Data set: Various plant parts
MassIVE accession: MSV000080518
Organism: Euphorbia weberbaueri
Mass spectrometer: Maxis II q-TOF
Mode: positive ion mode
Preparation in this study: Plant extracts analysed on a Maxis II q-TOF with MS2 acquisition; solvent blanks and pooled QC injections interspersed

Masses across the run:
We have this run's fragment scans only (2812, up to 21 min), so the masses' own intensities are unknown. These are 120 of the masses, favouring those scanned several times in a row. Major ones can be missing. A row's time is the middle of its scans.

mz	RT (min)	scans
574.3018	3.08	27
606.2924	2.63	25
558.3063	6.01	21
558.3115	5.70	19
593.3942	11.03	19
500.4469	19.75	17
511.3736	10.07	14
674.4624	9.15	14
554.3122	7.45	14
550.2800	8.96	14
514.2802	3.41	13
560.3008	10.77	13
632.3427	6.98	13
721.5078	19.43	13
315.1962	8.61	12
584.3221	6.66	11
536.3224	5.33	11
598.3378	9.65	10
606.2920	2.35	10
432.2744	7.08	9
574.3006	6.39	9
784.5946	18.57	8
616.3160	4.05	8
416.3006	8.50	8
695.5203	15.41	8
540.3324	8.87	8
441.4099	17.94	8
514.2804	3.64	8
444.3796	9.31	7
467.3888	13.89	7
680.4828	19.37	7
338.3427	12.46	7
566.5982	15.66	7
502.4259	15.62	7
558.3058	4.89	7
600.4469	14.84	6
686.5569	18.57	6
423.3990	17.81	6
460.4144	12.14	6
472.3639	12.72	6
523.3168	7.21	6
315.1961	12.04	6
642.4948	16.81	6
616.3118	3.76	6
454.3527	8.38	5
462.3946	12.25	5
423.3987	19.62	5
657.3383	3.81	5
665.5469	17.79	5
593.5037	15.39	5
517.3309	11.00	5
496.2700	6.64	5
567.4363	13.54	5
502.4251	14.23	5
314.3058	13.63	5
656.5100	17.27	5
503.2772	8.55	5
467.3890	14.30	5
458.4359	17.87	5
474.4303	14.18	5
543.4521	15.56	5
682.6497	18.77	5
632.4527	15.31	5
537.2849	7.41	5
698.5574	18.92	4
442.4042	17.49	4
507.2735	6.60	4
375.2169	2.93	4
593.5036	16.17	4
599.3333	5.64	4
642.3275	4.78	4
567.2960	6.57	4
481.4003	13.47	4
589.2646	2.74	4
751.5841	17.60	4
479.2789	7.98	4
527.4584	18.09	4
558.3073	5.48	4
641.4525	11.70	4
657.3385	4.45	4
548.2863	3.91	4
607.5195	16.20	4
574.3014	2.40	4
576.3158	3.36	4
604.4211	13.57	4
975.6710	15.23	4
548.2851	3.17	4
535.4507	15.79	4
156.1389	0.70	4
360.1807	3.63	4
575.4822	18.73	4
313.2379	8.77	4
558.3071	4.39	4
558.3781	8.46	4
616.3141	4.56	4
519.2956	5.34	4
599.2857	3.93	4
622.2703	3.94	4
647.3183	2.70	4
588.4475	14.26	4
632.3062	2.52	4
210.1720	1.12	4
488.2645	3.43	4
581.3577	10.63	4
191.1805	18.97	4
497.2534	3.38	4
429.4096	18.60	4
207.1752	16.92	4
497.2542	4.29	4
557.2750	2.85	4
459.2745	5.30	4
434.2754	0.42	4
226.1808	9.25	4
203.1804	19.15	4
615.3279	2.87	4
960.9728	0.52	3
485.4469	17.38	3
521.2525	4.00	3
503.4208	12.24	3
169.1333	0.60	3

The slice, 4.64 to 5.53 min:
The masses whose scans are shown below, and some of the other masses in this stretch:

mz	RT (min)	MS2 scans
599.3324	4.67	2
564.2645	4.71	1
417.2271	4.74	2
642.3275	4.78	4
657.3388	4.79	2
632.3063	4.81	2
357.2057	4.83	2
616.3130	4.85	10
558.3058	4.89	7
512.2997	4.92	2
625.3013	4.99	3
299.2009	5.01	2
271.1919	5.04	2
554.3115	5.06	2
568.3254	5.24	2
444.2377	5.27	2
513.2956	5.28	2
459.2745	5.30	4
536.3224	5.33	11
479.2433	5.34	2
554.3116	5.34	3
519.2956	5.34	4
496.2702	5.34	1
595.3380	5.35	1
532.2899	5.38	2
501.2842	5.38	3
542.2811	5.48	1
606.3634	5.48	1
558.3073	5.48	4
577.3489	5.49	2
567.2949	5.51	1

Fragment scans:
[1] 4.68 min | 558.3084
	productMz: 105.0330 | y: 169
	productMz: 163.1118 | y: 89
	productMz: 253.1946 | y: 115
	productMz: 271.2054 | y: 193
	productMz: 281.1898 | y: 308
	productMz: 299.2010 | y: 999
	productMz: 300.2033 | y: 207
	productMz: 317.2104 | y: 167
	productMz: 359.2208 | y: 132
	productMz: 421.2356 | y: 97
Likely formula C31H40O8 ([M+NH4]+, ion C31H44NO8+).
Peak assignments: 421.2356 C27H33O4+ | 359.2208 C22H31O4+ | 317.2104 C20H29O3+ | 299.2010 C20H27O2+ | 281.1898 C20H25O+ | 271.2054 C19H27O+ | 253.1946 C19H25+ | 163.1118 C11H15O+ | 105.0330 C7H5O+

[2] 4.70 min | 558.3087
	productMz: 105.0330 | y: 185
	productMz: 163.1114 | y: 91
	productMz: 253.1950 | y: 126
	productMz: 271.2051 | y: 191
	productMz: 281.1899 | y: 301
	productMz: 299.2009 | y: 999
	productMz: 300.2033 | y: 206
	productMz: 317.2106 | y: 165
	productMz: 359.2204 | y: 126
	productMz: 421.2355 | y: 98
Likely formula C31H40O8 ([M+NH4]+, ion C31H44NO8+).
Peak assignments: 421.2355 C27H33O4+ | 359.2204 C22H31O4+ | 317.2106 C20H29O3+ | 299.2009 C20H27O2+ | 281.1899 C20H25O+ | 271.2051 C19H27O+ | 253.1950 C19H25+ | 163.1114 C11H15O+ | 105.0330 C7H5O+

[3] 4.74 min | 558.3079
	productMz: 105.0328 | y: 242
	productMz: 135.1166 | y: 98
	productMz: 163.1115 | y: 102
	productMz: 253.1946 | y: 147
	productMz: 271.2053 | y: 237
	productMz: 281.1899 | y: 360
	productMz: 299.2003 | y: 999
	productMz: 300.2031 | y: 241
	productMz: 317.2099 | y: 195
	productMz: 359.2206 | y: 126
Likely formula C31H40O8 ([M+NH4]+, ion C31H44NO8+).
Peak assignments: 359.2206 C22H31O4+ | 317.2099 C20H29O3+ | 299.2003 C20H27O2+ | 281.1899 C20H25O+ | 271.2053 C19H27O+ | 253.1946 C19H25+ | 163.1115 C11H15O+ | 135.1166 C10H15+ | 105.0328 C7H5O+

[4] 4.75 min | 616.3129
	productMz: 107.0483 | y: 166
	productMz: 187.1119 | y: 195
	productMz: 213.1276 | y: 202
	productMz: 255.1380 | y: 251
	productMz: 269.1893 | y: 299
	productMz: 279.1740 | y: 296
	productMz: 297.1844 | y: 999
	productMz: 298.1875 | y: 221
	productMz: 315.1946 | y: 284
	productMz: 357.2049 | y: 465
Likely formula C33H42O10 ([M+NH4]+, ion C33H46NO10+).
Peak assignments: 357.2049 C22H29O4+ | 315.1946 C20H27O3+ | 297.1844 C20H25O2+ | 279.1740 C20H23O+ | 269.1893 C19H25O+ | 255.1380 C17H19O2+ | 213.1276 C15H17O+ | 187.1119 C13H15O+ | 107.0483 C7H7O+

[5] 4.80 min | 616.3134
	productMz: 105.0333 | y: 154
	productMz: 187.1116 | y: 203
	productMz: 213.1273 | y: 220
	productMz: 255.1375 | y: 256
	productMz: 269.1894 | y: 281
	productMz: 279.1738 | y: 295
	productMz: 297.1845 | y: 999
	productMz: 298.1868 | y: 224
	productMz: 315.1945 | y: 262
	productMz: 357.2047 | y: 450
Likely formula C33H42O10 ([M+NH4]+, ion C33H46NO10+).
Peak assignments: 357.2047 C22H29O4+ | 315.1945 C20H27O3+ | 297.1845 C20H25O2+ | 279.1738 C20H23O+ | 269.1894 C19H25O+ | 255.1375 C17H19O2+ | 213.1273 C15H17O+ | 187.1116 C13H15O+ | 105.0333 C7H5O+

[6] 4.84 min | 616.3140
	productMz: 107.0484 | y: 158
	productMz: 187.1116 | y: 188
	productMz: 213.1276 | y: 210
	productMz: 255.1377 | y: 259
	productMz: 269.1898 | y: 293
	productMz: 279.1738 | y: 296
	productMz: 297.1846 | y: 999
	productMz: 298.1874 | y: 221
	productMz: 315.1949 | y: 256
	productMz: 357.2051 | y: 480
Likely formula C33H42O10 ([M+NH4]+, ion C33H46NO10+).
Peak assignments: 357.2051 C22H29O4+ | 315.1949 C20H27O3+ | 297.1846 C20H25O2+ | 279.1738 C20H23O+ | 269.1898 C19H25O+ | 255.1377 C17H19O2+ | 213.1276 C15H17O+ | 187.1116 C13H15O+ | 107.0484 C7H7O+

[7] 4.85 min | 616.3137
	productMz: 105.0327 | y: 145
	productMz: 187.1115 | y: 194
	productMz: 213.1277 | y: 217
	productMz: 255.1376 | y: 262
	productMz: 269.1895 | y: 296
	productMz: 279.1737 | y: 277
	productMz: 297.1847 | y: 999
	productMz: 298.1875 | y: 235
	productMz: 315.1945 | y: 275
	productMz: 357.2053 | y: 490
Likely formula C33H42O10 ([M+NH4]+, ion C33H46NO10+).
Peak assignments: 357.2053 C22H29O4+ | 315.1945 C20H27O3+ | 297.1847 C20H25O2+ | 279.1737 C20H23O+ | 269.1895 C19H25O+ | 255.1376 C17H19O2+ | 213.1277 C15H17O+ | 187.1115 C13H15O+ | 105.0327 C7H5O+

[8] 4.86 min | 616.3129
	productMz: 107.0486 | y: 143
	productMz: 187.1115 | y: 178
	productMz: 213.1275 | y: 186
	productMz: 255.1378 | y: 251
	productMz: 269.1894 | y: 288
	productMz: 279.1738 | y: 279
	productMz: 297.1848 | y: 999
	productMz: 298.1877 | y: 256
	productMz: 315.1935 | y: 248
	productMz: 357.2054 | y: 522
Likely formula C33H42O10 ([M+NH4]+, ion C33H46NO10+).
Peak assignments: 357.2054 C22H29O4+ | 315.1935 C20H27O3+ | 297.1848 C20H25O2+ | 279.1738 C20H23O+ | 269.1894 C19H25O+ | 255.1378 C17H19O2+ | 213.1275 C15H17O+ | 187.1115 C13H15O+ | 107.0486 C7H7O+

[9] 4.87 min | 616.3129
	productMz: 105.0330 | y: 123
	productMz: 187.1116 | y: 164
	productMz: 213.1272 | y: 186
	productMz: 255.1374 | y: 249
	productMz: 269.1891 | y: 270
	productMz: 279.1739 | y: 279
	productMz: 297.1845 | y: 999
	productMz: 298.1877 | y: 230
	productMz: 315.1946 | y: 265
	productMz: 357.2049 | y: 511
Likely formula C33H42O10 ([M+NH4]+, ion C33H46NO10+).
Peak assignments: 357.2049 C22H29O4+ | 315.1946 C20H27O3+ | 297.1845 C20H25O2+ | 279.1739 C20H23O+ | 269.1891 C19H25O+ | 255.1374 C17H19O2+ | 213.1272 C15H17O+ | 187.1116 C13H15O+ | 105.0330 C7H5O+

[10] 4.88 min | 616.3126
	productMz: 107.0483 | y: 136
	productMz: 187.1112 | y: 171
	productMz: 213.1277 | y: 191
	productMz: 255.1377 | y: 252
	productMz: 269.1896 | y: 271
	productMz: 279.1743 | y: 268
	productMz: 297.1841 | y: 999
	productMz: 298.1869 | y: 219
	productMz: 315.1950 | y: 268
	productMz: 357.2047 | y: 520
Likely formula C33H42O10 ([M+NH4]+, ion C33H46NO10+).
Peak assignments: 357.2047 C22H29O4+ | 315.1950 C20H27O3+ | 297.1841 C20H25O2+ | 279.1743 C20H23O+ | 269.1896 C19H25O+ | 255.1377 C17H19O2+ | 213.1277 C15H17O+ | 187.1112 C13H15O+ | 107.0483 C7H7O+

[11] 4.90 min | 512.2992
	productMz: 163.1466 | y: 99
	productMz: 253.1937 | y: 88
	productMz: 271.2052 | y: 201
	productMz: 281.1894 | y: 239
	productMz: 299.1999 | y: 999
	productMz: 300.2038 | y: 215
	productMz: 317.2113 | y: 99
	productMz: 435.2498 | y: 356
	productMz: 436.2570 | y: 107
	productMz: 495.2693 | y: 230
Likely formula C30H38O6 ([M+NH4]+, ion C30H42NO6+).
Peak assignments: 495.2693 C30H39O6+ | 435.2498 C28H35O4+ | 317.2113 C20H29O3+ | 299.1999 C20H27O2+ | 281.1894 C20H25O+ | 271.2052 C19H27O+ | 253.1937 C19H25+ | 163.1466 C12H19+
Structure candidates for C30H38O6 [M+NH4]+, most likely first: CC(=O)OC12CC(C)C(OC(=O)Cc3ccccc3)C1C1OC1(C)CCC1C(C=C(C)C2=O)C1(C)C (in silico): 0.09 | C=C1CCC2C(C=C(C)C(=O)C3(OC(C)=O)CC(C)C(OC(=O)Cc4ccccc4)C3C1O)C2(C)C: 0.09 | CC(=O)OC12CC(C)C(OC(=O)Cc3ccccc3)C1C=C(CO)CCC1C(C=C(C)C2=O)C1(C)C: 0.03 | none of these: 0.79

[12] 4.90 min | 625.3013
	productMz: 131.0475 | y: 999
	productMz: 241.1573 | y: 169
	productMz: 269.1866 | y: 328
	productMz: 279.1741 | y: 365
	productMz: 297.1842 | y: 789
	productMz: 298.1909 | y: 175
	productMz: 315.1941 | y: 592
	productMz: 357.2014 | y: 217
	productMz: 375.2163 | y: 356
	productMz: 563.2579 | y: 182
Likely formula C35H44O10 ([M+H]+, ion C35H45O10+).
Peak assignments: 563.2579 C33H39O8+ | 375.2163 C22H31O5+ | 357.2014 C22H29O4+ | 315.1941 C20H27O3+ | 297.1842 C20H25O2+ | 279.1741 C20H23O+ | 269.1866 C19H25O+ | 241.1573 C17H21O+ | 131.0475 C9H7O+

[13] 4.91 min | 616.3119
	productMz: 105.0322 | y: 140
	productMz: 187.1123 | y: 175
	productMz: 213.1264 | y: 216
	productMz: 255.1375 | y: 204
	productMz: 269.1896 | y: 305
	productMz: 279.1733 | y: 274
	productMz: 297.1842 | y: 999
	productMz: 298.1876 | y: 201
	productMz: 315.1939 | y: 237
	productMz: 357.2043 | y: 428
Likely formula C33H42O10 ([M+NH4]+, ion C33H46NO10+).
Peak assignments: 357.2043 C22H29O4+ | 315.1939 C20H27O3+ | 297.1842 C20H25O2+ | 279.1733 C20H23O+ | 269.1896 C19H25O+ | 255.1375 C17H19O2+ | 213.1264 C15H17O+ | 187.1123 C13H15O+ | 105.0322 C7H5O+

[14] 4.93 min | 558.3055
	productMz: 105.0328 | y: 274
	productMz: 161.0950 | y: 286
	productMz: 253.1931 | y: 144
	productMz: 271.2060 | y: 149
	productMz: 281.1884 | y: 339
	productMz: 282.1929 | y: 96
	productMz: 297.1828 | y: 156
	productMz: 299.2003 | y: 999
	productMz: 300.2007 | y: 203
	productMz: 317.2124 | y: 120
Likely formula C31H40O8 ([M+NH4]+, ion C31H44NO8+).
Peak assignments: 317.2124 C20H29O3+ | 299.2003 C20H27O2+ | 297.1828 C20H25O2+ | 281.1884 C20H25O+ | 271.2060 C19H27O+ | 253.1931 C19H25+ | 161.0950 C11H13O+ | 105.0328 C7H5O+

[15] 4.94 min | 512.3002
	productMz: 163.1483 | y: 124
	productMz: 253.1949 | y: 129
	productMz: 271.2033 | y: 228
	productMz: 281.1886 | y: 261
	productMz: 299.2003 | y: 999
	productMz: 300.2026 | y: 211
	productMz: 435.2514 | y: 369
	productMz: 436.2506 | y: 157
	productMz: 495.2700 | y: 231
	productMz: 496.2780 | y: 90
Likely formula C30H38O6 ([M+NH4]+, ion C30H42NO6+).
Peak assignments: 495.2700 C30H39O6+ | 436.2506 C27H34NO4+ | 435.2514 C28H35O4+ | 299.2003 C20H27O2+ | 281.1886 C20H25O+ | 271.2033 C19H27O+ | 253.1949 C19H25+ | 163.1483 C12H19+
Structure candidates for C30H38O6 [M+NH4]+, most likely first: CC(=O)OC12CC(C)C(OC(=O)Cc3ccccc3)C1C1OC1(C)CCC1C(C=C(C)C2=O)C1(C)C (in silico): 0.09 | C=C1CCC2C(C=C(C)C(=O)C3(OC(C)=O)CC(C)C(OC(=O)Cc4ccccc4)C3C1O)C2(C)C: 0.09 | CC(=O)OC12CC(C)C(OC(=O)Cc3ccccc3)C1C=C(CO)CCC1C(C=C(C)C2=O)C1(C)C: 0.03 | none of these: 0.79

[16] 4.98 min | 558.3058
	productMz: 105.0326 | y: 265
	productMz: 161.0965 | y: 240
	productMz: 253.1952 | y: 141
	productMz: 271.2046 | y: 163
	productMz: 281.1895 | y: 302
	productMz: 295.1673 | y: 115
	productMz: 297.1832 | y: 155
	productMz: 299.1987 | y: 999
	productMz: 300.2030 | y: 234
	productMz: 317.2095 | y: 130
Likely formula C31H40O8 ([M+NH4]+, ion C31H44NO8+).
Peak assignments: 317.2095 C20H29O3+ | 299.1987 C20H27O2+ | 297.1832 C20H25O2+ | 295.1673 C20H23O2+ | 281.1895 C20H25O+ | 271.2046 C19H27O+ | 253.1952 C19H25+ | 161.0965 C11H13O+ | 105.0326 C7H5O+

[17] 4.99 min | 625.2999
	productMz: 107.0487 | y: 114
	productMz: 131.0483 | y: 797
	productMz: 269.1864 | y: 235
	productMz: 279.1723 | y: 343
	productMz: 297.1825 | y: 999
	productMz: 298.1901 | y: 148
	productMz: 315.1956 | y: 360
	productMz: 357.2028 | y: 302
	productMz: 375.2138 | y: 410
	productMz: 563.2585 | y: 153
Likely formula C35H44O10 ([M+H]+, ion C35H45O10+).
Peak assignments: 563.2585 C33H39O8+ | 375.2138 C22H31O5+ | 357.2028 C22H29O4+ | 315.1956 C20H27O3+ | 297.1825 C20H25O2+ | 279.1723 C20H23O+ | 269.1864 C19H25O+ | 131.0483 C9H7O+ | 107.0487 C7H7O+

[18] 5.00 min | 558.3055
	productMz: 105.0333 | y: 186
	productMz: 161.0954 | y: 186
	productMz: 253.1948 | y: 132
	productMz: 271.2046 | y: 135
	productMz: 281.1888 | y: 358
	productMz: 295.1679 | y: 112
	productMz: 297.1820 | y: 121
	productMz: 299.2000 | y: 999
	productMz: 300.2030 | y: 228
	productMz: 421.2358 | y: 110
Likely formula C31H40O8 ([M+NH4]+, ion C31H44NO8+).
Peak assignments: 421.2358 C27H33O4+ | 299.2000 C20H27O2+ | 297.1820 C20H25O2+ | 295.1679 C20H23O2+ | 281.1888 C20H25O+ | 271.2046 C19H27O+ | 253.1948 C19H25+ | 161.0954 C11H13O+ | 105.0333 C7H5O+

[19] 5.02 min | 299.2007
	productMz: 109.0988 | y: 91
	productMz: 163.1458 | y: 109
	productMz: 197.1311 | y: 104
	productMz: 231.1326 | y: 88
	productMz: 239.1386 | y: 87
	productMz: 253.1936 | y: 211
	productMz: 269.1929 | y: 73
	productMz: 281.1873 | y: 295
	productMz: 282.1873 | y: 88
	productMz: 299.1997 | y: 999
The ion is C20H27O2+.
Peak assignments: 299.1997 precursor | 281.1873 C20H25O+ | 253.1936 C19H25+ | 197.1311 C15H17+

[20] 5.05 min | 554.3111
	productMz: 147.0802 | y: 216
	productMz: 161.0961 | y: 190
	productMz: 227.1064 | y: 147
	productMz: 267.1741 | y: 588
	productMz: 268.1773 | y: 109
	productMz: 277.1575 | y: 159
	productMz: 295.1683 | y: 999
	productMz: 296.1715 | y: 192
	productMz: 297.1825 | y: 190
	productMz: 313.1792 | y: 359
Likely formula C32H40O7 ([M+NH4]+, ion C32H44NO7+).
Peak assignments: 313.1792 C20H25O3+ | 297.1825 C20H25O2+ | 295.1683 C20H23O2+ | 277.1575 C20H21O+ | 267.1741 C19H23O+ | 227.1064 C15H15O2+ | 161.0961 C11H13O+ | 147.0802 C10H11O+
Structure candidates for C32H40O7 [M+NH4]+, most likely first: CC(=O)OC12C(OC(=O)CCCc3ccccc3)C(C)C3(O)C4C=C(C)C(=O)C4C(O)C(C)=CC3C1C2(C)C (in silico): 0.12 | none of these: 0.88

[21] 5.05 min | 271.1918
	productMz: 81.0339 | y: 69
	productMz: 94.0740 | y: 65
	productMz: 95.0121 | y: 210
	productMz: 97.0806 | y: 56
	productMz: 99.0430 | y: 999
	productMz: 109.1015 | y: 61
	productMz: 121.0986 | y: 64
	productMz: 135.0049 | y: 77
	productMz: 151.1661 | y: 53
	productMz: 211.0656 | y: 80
Low-mass fragments fit 109.1015 C8H13+. Ranked ion formulas (unconfirmed): C15H27O4+, score 0.27. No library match.

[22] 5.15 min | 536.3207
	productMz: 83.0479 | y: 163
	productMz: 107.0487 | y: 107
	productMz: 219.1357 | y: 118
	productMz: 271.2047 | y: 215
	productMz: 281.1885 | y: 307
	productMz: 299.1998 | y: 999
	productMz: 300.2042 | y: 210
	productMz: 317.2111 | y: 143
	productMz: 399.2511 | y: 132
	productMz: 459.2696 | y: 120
Likely formula C29H42O8 ([M+NH4]+, ion C29H46NO8+).
Peak assignments: 459.2696 C27H39O6+ | 399.2511 C25H35O4+ | 317.2111 C20H29O3+ | 299.1998 C20H27O2+ | 281.1885 C20H25O+ | 271.2047 C19H27O+ | 219.1357 C14H19O2+ | 107.0487 C7H7O+ | 83.0479 C5H7O+

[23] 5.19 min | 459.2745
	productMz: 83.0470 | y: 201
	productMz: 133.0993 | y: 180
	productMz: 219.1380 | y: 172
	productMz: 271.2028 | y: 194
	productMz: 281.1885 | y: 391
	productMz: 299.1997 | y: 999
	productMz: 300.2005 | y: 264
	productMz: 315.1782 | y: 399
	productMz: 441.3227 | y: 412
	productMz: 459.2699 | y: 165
Likely formula C27H38O6 ([M+H]+, ion C27H39O6+).
Peak assignments: 459.2699 precursor | 315.1782 C16H27O6+ | 299.1997 C20H27O2+ | 281.1885 C20H25O+ | 271.2028 C19H27O+ | 219.1380 C14H19O2+ | 133.0993 C10H13+

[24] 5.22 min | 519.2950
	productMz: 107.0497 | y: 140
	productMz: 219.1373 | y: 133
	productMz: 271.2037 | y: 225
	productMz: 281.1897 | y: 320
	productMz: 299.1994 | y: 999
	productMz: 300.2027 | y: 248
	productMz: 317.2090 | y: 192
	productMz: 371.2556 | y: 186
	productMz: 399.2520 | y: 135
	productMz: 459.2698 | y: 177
Comes out with scan 22, and together they fit one molecule, C29H42O8, as [M+NH4]+ there and [M+H]+ here. So this ion is probably C29H43O8+.
Peak assignments: 459.2698 C27H39O6+ | 399.2520 C25H35O4+ | 371.2556 C24H35O3+ | 317.2090 C20H29O3+ | 299.1994 C20H27O2+ | 281.1897 C20H25O+ | 271.2037 C19H27O+ | 219.1373 C14H19O2+ | 107.0497 C7H7O+

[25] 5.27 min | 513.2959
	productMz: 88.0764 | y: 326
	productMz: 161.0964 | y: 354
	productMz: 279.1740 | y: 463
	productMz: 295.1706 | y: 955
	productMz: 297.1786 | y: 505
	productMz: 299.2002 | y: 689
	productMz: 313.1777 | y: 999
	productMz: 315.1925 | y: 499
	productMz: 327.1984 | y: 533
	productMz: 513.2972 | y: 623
Tentative composition C29H41N2O6+. Another ion of the same compound would help confirm this.
Peak assignments: 513.2972 precursor | 327.1984 C21H27O3+ | 299.2002 C20H27O2+ | 297.1786 C15H25N2O4+ | 295.1706 C20H23O2+ | 279.1740 C20H23O+ | 161.0964 C11H13O+ | 88.0764 C4H10NO+

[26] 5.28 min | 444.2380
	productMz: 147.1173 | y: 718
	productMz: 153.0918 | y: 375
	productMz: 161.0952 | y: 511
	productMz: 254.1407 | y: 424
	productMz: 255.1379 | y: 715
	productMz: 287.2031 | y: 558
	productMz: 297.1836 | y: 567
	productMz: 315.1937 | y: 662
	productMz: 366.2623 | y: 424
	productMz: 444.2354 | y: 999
Neutral losses: C5H7NO3 to 315.1937. No formula scored well. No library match.

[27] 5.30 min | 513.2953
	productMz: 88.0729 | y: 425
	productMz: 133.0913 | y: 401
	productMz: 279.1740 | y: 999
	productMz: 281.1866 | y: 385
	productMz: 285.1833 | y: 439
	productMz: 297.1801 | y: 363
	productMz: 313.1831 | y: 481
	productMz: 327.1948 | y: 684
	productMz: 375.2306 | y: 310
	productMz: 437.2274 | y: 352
Tentative composition C29H41N2O6+. Another ion of the same compound would help confirm this.
Peak assignments: 437.2274 C27H33O5+ | 327.1948 C21H27O3+ | 297.1801 C15H25N2O4+ | 279.1740 C20H23O+

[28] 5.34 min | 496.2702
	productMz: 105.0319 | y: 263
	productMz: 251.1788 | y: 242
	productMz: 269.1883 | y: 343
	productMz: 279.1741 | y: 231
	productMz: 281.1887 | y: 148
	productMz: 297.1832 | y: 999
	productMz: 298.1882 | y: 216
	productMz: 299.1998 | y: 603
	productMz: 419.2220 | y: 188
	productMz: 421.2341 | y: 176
Likely formula C29H34O6 ([M+NH4]+, ion C29H38NO6+).
Peak assignments: 421.2341 C27H33O4+ | 419.2220 C27H31O4+ | 299.1998 C20H27O2+ | 297.1832 C20H25O2+ | 281.1887 C20H25O+ | 279.1741 C20H23O+ | 269.1883 C19H25O+ | 251.1788 C19H23+ | 105.0319 C7H5O+

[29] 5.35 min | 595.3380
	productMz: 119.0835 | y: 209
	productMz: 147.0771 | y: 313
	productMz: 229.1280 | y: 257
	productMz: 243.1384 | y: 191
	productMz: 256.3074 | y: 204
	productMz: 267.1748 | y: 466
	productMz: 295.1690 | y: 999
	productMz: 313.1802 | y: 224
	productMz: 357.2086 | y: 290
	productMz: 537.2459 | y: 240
The ion is C34H47N2O7+. Another ion of the same compound would help confirm this.
Peak assignments: 313.1802 C20H25O3+ | 295.1690 C20H23O2+ | 267.1748 C19H23O+ | 243.1384 C16H19O2+ | 147.0771 C5H11N2O3+ | 119.0835 C9H11+

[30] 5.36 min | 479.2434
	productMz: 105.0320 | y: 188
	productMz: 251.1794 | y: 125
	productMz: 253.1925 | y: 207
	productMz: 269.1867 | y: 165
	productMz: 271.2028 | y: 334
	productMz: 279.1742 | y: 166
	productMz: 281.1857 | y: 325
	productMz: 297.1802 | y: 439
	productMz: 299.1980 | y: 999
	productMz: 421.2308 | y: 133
Appears at about the same time as scan 28, and the two masses fit one molecule, C29H34O6, as [M+NH4]+ there and [M+H]+ here. So this ion is probably C29H35O6+.
Peak assignments: 299.1980 C20H27O2+ | 279.1742 C20H23O+ | 271.2028 C19H27O+ | 269.1867 C19H25O+ | 253.1925 C19H25+ | 251.1794 C19H23+ | 105.0320 C7H5O+

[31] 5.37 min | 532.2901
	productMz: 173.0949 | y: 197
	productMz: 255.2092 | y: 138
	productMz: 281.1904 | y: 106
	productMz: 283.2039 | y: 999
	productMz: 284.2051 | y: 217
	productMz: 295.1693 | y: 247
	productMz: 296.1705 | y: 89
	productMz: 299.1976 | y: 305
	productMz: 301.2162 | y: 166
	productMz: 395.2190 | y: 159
Likely formula C29H38O8 ([M+NH4]+, ion C29H42NO8+). This scan alone may not settle the call.
Peak assignments: 395.2190 C25H31O4+ | 301.2162 C20H29O2+ | 299.1976 C20H27O2+ | 295.1693 C20H23O2+ | 283.2039 C20H27O+ | 281.1904 C20H25O+ | 255.2092 C19H27+ | 173.0949 C12H13O+

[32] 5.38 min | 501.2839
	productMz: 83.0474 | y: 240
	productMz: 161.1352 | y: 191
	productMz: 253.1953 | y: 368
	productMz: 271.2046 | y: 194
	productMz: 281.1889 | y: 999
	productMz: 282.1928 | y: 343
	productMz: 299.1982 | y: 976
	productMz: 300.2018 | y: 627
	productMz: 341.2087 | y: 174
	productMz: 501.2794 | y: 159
This mass peaks at the same time as that of scan 22, and together they fit one molecule, C29H42O8, as [M+NH4]+ there and [M+H-H2O]+ here. The ion is then C29H41O7+.
Peak assignments: 501.2794 precursor | 341.2087 C22H29O3+ | 299.1982 C20H27O2+ | 281.1889 C20H25O+ | 271.2046 C19H27O+ | 253.1953 C19H25+ | 83.0474 C5H7O+

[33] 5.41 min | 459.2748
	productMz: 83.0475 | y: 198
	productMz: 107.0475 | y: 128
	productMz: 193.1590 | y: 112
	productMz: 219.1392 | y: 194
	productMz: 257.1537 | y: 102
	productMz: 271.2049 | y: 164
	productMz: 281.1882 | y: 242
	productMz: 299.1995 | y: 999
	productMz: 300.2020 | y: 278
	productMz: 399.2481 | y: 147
Likely formula C27H38O6 ([M+H]+, ion C27H39O6+).
Peak assignments: 399.2481 C25H35O4+ | 299.1995 C20H27O2+ | 281.1882 C20H25O+ | 271.2049 C19H27O+ | 257.1537 C17H21O2+ | 219.1392 C14H19O2+ | 193.1590 C13H21O+ | 107.0475 C7H7O+ | 83.0475 C5H7O+

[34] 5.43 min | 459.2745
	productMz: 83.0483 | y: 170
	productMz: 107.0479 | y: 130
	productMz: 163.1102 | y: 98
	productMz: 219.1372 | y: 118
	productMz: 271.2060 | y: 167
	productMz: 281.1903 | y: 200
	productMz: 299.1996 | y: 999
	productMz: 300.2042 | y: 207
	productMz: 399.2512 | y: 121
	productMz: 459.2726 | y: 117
Likely formula C27H38O6 ([M+H]+, ion C27H39O6+).
Peak assignments: 459.2726 precursor | 399.2512 C25H35O4+ | 299.1996 C20H27O2+ | 281.1903 C20H25O+ | 271.2060 C19H27O+ | 219.1372 C14H19O2+ | 163.1102 C11H15O+ | 107.0479 C7H7O+ | 83.0483 C5H7O+

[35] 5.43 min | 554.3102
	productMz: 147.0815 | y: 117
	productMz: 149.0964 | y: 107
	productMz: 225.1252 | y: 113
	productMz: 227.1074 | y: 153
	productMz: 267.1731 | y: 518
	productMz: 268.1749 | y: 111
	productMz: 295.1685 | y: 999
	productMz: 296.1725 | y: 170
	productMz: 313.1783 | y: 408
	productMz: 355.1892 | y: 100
Likely formula C32H40O7 ([M+NH4]+, ion C32H44NO7+).
Peak assignments: 355.1892 C22H27O4+ | 313.1783 C20H25O3+ | 295.1685 C20H23O2+ | 267.1731 C19H23O+ | 227.1074 C15H15O2+ | 225.1252 C16H17O+ | 149.0964 C10H13O+ | 147.0815 C10H11O+
Structure candidates for C32H40O7 [M+NH4]+, most likely first: CC(=O)OC12C(OC(=O)CCCc3ccccc3)C(C)C3(O)C4C=C(C)C(=O)C4C(O)C(C)=CC3C1C2(C)C (in silico): 0.12 | none of these: 0.88

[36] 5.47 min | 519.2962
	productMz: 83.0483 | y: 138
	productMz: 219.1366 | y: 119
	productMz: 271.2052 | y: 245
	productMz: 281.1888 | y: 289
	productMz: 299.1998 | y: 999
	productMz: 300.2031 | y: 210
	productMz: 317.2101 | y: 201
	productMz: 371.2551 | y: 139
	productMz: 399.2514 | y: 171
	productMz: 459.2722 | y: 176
This mass peaks at the same time as that of scan 22, and together they fit one molecule, C29H42O8, as [M+NH4]+ there and [M+H]+ here. The ion is then C29H43O8+.
Peak assignments: 459.2722 C27H39O6+ | 399.2514 C25H35O4+ | 371.2551 C24H35O3+ | 317.2101 C20H29O3+ | 299.1998 C20H27O2+ | 281.1888 C20H25O+ | 271.2052 C19H27O+ | 219.1366 C14H19O2+ | 83.0483 C5H7O+

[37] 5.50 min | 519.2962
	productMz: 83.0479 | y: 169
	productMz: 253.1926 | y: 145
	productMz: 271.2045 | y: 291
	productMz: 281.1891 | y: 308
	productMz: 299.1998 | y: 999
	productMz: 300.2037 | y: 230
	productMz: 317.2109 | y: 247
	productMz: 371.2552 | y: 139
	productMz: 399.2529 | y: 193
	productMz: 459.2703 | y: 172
This mass peaks at the same time as that of scan 22, and together they fit one molecule, C29H42O8, as [M+NH4]+ there and [M+H]+ here. That would make the ion C29H43O8+.
Peak assignments: 459.2703 C27H39O6+ | 399.2529 C25H35O4+ | 371.2552 C24H35O3+ | 317.2109 C20H29O3+ | 299.1998 C20H27O2+ | 281.1891 C20H25O+ | 271.2045 C19H27O+ | 253.1926 C19H25+ | 83.0479 C5H7O+

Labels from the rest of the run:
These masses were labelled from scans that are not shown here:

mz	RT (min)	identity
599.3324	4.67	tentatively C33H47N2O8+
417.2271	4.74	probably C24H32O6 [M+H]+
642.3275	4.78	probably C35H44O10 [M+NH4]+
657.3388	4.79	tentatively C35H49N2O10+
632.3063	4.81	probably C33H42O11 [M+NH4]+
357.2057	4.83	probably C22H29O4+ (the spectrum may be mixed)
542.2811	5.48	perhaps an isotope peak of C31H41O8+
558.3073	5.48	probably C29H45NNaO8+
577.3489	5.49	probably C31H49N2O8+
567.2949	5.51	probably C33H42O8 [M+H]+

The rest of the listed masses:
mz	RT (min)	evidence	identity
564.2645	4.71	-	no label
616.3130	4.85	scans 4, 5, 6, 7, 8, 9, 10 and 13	probably C33H42O10 [M+NH4]+
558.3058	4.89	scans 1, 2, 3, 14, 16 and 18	probably C31H40O8 [M+NH4]+
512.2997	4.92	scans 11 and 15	probably C30H38O6 [M+NH4]+
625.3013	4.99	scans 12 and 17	probably C35H44O10 [M+H]+
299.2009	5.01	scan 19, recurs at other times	C20H27O2+ (perhaps background, or a peak's tail)
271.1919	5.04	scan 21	no label
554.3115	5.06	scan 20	probably C32H40O7 [M+NH4]+
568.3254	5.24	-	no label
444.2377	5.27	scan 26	no label
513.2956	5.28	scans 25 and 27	tentatively C29H41N2O6+
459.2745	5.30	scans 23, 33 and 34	probably C27H38O6 [M+H]+
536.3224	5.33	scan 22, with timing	probably [M+NH4]+ of the molecule that gives 519.2956 (C29H42O8)
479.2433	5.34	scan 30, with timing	probably [M+H]+ of the molecule that gives 496.2702 (C29H34O6)
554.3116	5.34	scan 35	probably C32H40O7 [M+NH4]+
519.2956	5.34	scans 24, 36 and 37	probably C29H42O8 [M+H]+
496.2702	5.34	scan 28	probably C29H34O6 [M+NH4]+
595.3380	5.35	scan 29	probably C34H47N2O7+
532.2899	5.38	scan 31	probably C29H38O8 [M+NH4]+
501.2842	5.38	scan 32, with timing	probably [M+H-H2O]+ of the molecule that gives 519.2956 (C29H42O8)
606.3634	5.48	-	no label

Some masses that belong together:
- At 5.34 min, 3 masses probably come from one molecule, C29H42O8: 519.2956 [M+H]+, 536.3224 [M+NH4]+ and 501.2842 [M+H-H2O]+.
- At 5.34 min, 2 masses probably come from one molecule, C29H34O6: 496.2702 [M+NH4]+ and 479.2433 [M+H]+.